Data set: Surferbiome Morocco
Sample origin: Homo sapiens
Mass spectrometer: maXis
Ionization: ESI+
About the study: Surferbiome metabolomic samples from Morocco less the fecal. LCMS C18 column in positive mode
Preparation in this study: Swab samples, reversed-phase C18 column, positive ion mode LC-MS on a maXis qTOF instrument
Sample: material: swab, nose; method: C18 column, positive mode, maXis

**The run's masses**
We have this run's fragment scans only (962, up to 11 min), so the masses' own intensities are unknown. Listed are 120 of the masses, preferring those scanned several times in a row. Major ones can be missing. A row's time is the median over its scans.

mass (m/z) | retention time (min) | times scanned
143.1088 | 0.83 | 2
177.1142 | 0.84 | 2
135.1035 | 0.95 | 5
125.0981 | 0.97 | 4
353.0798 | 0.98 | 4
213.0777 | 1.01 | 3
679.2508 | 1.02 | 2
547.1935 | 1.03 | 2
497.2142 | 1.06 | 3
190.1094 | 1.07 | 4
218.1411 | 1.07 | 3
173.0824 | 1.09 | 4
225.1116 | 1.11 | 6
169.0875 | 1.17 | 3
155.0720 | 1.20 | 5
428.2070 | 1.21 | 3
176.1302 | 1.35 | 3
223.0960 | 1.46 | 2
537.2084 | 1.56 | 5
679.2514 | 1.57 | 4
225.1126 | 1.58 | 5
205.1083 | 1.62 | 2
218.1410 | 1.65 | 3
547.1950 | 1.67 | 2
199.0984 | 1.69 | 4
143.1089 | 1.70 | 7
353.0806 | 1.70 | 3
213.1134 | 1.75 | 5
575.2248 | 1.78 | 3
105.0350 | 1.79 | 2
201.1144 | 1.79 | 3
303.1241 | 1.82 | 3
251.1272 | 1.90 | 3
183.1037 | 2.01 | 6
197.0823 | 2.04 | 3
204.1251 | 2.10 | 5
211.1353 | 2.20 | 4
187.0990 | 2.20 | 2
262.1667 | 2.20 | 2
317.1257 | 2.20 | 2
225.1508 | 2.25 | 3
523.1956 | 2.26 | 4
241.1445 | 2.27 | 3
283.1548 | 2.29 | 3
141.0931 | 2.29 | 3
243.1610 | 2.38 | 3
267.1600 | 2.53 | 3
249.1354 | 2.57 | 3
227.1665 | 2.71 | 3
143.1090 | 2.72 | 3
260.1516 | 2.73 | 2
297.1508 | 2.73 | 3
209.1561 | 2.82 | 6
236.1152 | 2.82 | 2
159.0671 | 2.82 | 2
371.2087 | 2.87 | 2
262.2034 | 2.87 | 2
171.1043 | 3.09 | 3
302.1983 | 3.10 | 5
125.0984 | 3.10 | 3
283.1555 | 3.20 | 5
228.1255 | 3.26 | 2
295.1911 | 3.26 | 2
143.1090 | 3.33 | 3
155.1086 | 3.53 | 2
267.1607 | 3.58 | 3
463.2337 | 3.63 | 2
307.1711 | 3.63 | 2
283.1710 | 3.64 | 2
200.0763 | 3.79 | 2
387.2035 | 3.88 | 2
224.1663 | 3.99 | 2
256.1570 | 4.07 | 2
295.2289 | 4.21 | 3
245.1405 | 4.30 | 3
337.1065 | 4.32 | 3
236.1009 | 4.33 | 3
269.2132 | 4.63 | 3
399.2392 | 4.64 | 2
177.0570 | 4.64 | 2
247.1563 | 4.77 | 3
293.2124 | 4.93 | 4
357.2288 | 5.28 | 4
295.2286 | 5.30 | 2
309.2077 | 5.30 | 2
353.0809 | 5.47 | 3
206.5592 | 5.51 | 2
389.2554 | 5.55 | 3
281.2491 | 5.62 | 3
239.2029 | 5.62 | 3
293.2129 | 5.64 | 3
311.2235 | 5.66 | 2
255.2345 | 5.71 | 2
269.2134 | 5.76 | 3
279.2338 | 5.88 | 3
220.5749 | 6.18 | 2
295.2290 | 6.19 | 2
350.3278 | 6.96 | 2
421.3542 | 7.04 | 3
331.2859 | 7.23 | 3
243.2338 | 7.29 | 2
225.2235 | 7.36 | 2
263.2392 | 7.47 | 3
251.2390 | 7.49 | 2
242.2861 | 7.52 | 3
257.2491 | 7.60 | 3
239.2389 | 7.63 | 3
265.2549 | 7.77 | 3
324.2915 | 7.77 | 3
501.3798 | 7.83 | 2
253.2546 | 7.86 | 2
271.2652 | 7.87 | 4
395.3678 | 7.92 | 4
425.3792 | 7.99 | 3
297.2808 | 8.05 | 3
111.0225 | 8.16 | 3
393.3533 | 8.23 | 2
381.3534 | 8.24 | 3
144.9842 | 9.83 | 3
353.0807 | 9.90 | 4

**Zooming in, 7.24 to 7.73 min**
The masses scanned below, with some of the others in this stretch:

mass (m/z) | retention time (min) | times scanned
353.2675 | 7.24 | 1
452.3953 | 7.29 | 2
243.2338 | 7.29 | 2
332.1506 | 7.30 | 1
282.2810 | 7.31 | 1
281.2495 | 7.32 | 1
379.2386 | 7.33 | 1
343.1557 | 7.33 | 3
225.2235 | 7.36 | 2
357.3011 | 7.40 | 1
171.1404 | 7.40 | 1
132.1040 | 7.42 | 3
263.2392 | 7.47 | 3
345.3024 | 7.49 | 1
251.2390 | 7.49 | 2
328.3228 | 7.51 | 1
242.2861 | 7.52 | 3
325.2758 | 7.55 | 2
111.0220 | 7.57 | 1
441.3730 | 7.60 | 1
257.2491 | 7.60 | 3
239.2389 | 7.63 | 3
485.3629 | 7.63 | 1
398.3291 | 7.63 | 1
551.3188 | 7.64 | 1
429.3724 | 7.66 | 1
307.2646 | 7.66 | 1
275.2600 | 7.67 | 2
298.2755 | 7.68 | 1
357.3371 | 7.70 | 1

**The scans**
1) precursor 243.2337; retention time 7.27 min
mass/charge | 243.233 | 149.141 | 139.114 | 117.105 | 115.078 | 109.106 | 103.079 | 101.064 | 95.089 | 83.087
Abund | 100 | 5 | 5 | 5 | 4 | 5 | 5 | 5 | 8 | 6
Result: Tentative composition C15H31O2+.

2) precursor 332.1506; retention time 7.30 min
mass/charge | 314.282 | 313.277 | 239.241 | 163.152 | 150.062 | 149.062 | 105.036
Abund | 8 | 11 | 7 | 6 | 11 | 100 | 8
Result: Tentatively Diethylene glycol dibenzoate, O=C(OCCOCCOC(=O)c1ccccc1)c1ccccc1 (C18H18O5, [M+NH4]+). Likely class: Benzene and substituted derivatives. A better scan would help confirm this.
Assigned peaks:
- 105.036 C7H5O+
- 149.062 C9H9O2+
Chance of each structure for C18H18O5 [M+NH4]+:
- Diethylene glycol dibenzoate, O=C(OCCOCCOC(=O)c1ccccc1)c1ccccc1 0.64
- not listed 0.36

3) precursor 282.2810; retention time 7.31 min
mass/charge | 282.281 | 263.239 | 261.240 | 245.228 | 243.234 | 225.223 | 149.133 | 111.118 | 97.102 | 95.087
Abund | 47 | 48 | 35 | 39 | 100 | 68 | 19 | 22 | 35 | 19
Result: Tentative composition C18H36NO+.

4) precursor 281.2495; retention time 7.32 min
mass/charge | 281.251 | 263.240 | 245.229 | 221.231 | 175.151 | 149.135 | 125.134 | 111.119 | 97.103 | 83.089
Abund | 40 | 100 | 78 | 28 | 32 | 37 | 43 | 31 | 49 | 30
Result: Ion C18H33O2+, likely [M+H]+ of C18H32O2; structure open. Likely class: Fatty Acyls.
Assigned peaks:
- 97.103 C7H13+
- 111.119 C8H15+
- 125.134 C9H17+
- 149.135 C11H17+
- 245.229 C18H29+ (2 H2O lost)
- 263.240 C18H31O+ (H2O lost)
- 281.251 precursor

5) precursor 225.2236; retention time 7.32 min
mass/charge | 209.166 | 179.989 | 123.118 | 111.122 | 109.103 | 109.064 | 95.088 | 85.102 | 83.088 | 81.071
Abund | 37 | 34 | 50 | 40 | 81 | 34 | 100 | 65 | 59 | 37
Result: Tentative composition C15H29O+. Much of the strong signal is not assigned to this ion.

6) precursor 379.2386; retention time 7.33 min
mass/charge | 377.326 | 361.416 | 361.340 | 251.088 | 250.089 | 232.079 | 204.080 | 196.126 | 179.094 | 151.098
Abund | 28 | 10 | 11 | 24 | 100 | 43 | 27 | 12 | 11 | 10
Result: Tentatively Octocrylene, CCCCC(CC)COC(=O)C(C#N)=C(c1ccccc1)c1ccccc1 (C24H27NO2, [M+NH4]+).

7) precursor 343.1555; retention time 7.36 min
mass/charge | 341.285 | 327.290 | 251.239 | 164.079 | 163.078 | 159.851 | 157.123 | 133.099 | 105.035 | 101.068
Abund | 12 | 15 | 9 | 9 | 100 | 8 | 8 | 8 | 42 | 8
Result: Likely Di(propylene glycol) dibenzoate, CC(COCC(C)OC(=O)c1ccccc1)OC(=O)c1ccccc1 or a close isomer (C20H22O5, [M+H]+). Likely class: Benzene and substituted derivatives.
Assigned peaks:
- 105.035 C7H5O+
- 157.123 C9H17O2+
- 163.078 C10H11O2+
Chance of each structure for C20H22O5 [M+H]+:
- Di(propylene glycol) dibenzoate, CC(COCC(C)OC(=O)c1ccccc1)OC(=O)c1ccccc1 0.48
- 2-(2-benzoyloxypropoxy)propyl benzoate, CC(COC(=O)c1ccccc1)OCC(C)OC(=O)c1ccccc1 0.07
- 3-(3-benzoyloxypropoxy)propyl benzoate, O=C(OCCCOCCCOC(=O)c1ccccc1)c1ccccc1 0.07
- 3-(2-benzoyloxypropoxy)propyl benzoate, CC(COCCCOC(=O)c1ccccc1)OC(=O)c1ccccc1 0.03
- not listed 0.35

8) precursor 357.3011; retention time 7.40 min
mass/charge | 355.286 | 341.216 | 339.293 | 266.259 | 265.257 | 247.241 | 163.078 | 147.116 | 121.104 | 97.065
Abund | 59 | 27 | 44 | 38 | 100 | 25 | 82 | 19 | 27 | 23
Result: The ion is C21H41O4+. Much of the strong signal is not assigned to this ion.

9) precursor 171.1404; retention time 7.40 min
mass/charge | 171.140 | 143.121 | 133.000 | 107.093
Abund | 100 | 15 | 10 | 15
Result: Tentative composition C10H19O2+. Possibly formed in the source.

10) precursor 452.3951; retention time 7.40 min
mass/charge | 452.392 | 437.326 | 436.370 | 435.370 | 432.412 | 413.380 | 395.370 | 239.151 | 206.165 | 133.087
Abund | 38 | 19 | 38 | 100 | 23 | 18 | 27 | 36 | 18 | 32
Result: Tentative composition C24H54NO6+. A better scan would help confirm this.

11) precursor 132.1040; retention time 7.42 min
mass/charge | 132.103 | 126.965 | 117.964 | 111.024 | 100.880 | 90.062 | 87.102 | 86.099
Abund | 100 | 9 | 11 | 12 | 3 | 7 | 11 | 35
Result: The ion is C6H14NO2+. A better scan would help confirm this.

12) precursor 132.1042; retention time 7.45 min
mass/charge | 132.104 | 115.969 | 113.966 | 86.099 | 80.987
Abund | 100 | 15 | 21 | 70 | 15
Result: Ion C6H14NO2+, likely [M+H]+ of C6H13NO2; structure open.
Assigned peaks:
- 86.099 C5H12N+ (CH2O2 lost)
- 132.104 precursor
Chance of each structure for C6H13NO2 [M+H]+:
- Isoleucine, CCC(C)C(N)C(=O)O 0.13
- Leucine, CC(C)CC(N)C(=O)O 0.05
- not listed 0.82

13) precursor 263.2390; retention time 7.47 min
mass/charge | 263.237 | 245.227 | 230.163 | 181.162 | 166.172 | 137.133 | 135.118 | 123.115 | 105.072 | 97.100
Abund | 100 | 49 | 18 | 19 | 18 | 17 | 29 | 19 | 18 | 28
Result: The ion is C18H31O+.

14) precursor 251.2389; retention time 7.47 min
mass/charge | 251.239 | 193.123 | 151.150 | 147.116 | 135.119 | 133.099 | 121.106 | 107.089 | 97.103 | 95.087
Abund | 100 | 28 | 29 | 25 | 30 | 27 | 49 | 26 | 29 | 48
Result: The ion is C17H31O+.

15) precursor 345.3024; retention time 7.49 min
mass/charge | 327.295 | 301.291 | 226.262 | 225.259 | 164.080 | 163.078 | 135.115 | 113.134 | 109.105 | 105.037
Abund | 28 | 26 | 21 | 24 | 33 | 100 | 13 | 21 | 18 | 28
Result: Tentative composition C20H41O4+. Much of the strong signal is not assigned to this ion.

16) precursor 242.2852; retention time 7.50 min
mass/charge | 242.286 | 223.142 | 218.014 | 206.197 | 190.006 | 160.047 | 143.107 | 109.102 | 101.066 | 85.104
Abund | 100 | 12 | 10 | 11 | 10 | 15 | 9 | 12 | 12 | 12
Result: Tentative composition C16H36N+. A better scan would help confirm this.

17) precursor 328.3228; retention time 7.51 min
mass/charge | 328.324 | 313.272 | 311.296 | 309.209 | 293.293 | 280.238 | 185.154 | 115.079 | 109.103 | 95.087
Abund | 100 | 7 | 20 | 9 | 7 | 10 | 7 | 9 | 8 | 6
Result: Tentative composition C20H42NO2+.

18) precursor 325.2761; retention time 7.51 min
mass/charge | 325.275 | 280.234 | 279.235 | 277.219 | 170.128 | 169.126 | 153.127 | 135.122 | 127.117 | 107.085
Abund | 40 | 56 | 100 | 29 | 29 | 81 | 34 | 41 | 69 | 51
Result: Tentative composition C20H37O3+.

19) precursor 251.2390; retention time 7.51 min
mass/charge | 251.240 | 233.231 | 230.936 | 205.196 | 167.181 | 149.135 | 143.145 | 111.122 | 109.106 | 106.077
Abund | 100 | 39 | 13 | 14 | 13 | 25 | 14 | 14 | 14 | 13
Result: Tentative composition C17H31O+.

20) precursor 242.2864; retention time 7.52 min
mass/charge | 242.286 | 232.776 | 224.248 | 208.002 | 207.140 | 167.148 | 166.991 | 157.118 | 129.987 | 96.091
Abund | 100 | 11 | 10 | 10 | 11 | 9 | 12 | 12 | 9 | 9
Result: Tentative composition C16H36N+. A better scan would help confirm this.

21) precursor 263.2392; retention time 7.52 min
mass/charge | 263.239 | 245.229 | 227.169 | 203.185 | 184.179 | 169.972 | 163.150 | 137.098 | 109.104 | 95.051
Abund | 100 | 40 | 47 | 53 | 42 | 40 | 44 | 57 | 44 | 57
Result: Tentative composition C18H31O+. Much of the strong signal is not assigned to this ion.

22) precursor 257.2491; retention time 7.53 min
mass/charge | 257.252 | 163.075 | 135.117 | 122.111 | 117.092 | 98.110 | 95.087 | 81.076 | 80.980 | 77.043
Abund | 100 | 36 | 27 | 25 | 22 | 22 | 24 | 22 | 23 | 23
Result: Tentative composition C16H33O2+.

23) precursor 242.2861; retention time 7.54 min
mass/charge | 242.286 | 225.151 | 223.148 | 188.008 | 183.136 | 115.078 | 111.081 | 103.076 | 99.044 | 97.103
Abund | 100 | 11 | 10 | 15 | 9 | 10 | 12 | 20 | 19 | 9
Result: Tentative composition C16H36N+. A better scan would help confirm this.

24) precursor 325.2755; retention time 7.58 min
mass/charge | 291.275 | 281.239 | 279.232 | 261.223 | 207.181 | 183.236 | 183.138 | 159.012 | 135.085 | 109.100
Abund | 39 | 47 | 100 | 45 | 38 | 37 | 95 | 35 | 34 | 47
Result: Tentative composition C20H37O3+. Much of the strong signal is not assigned to this ion.

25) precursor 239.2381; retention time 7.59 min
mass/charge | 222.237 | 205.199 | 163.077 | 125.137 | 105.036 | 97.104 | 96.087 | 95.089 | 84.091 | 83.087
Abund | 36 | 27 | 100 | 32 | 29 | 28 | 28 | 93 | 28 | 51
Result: Ion C16H31O+, likely [M+H]+ of C16H30O; structure open. Much of the strong signal is not assigned to this ion.

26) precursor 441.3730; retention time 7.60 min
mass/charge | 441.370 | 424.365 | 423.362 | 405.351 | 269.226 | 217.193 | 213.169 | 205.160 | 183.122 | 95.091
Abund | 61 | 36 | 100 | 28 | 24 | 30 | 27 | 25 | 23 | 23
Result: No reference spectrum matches. No confident formula. Precursor loses H2O to 423.362, 2 H2O to 405.351.

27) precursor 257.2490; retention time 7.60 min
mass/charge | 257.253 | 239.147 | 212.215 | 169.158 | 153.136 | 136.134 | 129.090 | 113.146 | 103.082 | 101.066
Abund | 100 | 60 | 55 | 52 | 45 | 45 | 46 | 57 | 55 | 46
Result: Tentative composition C16H33O2+. Much of the strong signal is not assigned to this ion.

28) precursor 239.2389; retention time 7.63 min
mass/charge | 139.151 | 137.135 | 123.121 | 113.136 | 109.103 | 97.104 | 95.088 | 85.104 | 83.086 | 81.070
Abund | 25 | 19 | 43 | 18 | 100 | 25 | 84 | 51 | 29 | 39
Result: The ion is C16H31O+. Likely class: Fatty Acyls.
Assigned peaks:
- 81.070 C6H9+
- 83.086 C6H11+
- 85.104 C6H13+
- 95.088 C7H11+
- 109.103 C8H13+
- 137.135 C10H17+

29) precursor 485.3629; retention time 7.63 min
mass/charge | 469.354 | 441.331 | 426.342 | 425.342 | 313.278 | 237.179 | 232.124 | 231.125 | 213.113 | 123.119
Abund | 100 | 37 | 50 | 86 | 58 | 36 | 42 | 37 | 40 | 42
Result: Tentative composition C31H49O4+. A better scan would help confirm this. Much of the strong signal is not assigned to this ion.

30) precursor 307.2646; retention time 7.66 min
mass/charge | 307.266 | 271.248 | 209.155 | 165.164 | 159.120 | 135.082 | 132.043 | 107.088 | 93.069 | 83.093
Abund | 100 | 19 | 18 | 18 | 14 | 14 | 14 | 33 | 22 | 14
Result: The ion is C20H35O2+.

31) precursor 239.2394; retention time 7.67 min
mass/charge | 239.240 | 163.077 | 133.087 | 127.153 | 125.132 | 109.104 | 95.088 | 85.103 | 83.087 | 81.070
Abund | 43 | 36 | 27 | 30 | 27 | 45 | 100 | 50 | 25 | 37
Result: Tentative composition C16H31O+. Much of the strong signal is not assigned to this ion.

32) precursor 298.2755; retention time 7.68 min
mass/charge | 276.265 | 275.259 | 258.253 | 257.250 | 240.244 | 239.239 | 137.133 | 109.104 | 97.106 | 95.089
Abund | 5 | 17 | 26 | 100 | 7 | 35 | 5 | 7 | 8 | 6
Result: The ion is C18H36NO2+.
Assigned peaks:
- 109.104 C8H13+
- 137.133 C10H17+
- 239.239 C16H31O+ (C2H5NO lost)
- 257.250 C16H33O2+ (C2H3N lost)

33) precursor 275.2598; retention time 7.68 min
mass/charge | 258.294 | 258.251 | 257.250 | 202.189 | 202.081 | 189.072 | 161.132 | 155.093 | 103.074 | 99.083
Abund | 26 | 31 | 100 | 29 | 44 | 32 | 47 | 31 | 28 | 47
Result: The ion is C16H35O3+. A better scan would help confirm this. Much of the strong signal is not assigned to this ion.

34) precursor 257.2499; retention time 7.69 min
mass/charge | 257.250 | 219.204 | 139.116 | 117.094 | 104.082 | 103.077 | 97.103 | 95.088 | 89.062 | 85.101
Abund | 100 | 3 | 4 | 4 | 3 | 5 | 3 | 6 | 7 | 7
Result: The ion is C16H33O2+.

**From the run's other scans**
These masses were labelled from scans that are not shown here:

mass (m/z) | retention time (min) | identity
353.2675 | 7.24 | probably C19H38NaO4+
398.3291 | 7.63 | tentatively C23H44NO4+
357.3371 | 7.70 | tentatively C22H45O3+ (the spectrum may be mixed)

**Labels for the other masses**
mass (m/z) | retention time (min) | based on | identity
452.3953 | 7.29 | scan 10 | tentatively C24H54NO6+
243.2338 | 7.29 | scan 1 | tentatively C15H31O2+
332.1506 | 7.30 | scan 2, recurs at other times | tentatively Diethylene glycol dibenzoate, C18H18O5 [M+NH4]+, usually a lab contaminant (perhaps background, or a peak's tail)
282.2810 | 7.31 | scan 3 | tentatively C18H36NO+
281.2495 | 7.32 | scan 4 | probably C18H32O2 [M+H]+
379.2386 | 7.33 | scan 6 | tentatively Octocrylene, C24H27NO2 [M+NH4]+, usually a lab contaminant
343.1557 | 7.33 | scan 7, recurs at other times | likely Di(propylene glycol) dibenzoate or an isomer, C20H22O5 [M+H]+, usually a lab contaminant (perhaps background, or a peak's tail)
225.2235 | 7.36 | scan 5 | tentatively C15H29O+ (the spectrum may be mixed)
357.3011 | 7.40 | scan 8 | probably C21H41O4+ (the spectrum may be mixed)
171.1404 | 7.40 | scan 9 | tentatively C10H19O2+
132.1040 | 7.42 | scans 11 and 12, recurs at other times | probably C6H13NO2 [M+H]+ (perhaps background, or a peak's tail)
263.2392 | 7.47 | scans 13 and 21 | probably C18H31O+
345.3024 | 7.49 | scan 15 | tentatively C20H41O4+ (the spectrum may be mixed)
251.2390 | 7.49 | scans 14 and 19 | probably C17H31O+
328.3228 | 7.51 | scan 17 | tentatively C20H42NO2+
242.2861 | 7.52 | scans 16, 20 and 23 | tentatively C16H36N+
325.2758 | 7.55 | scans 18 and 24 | tentatively C20H37O3+
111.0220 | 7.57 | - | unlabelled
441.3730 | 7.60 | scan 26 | unlabelled
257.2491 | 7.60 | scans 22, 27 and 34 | tentatively C16H33O2+
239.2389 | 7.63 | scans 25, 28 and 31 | probably C16H30O [M+H]+ (the spectrum may be mixed)
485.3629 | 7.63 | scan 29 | tentatively C31H49O4+ (the spectrum may be mixed)
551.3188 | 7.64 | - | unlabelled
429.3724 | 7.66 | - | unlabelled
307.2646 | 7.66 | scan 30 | probably C20H35O2+
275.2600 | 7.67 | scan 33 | probably C16H35O3+ (the spectrum may be mixed)
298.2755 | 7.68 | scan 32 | C18H36NO2+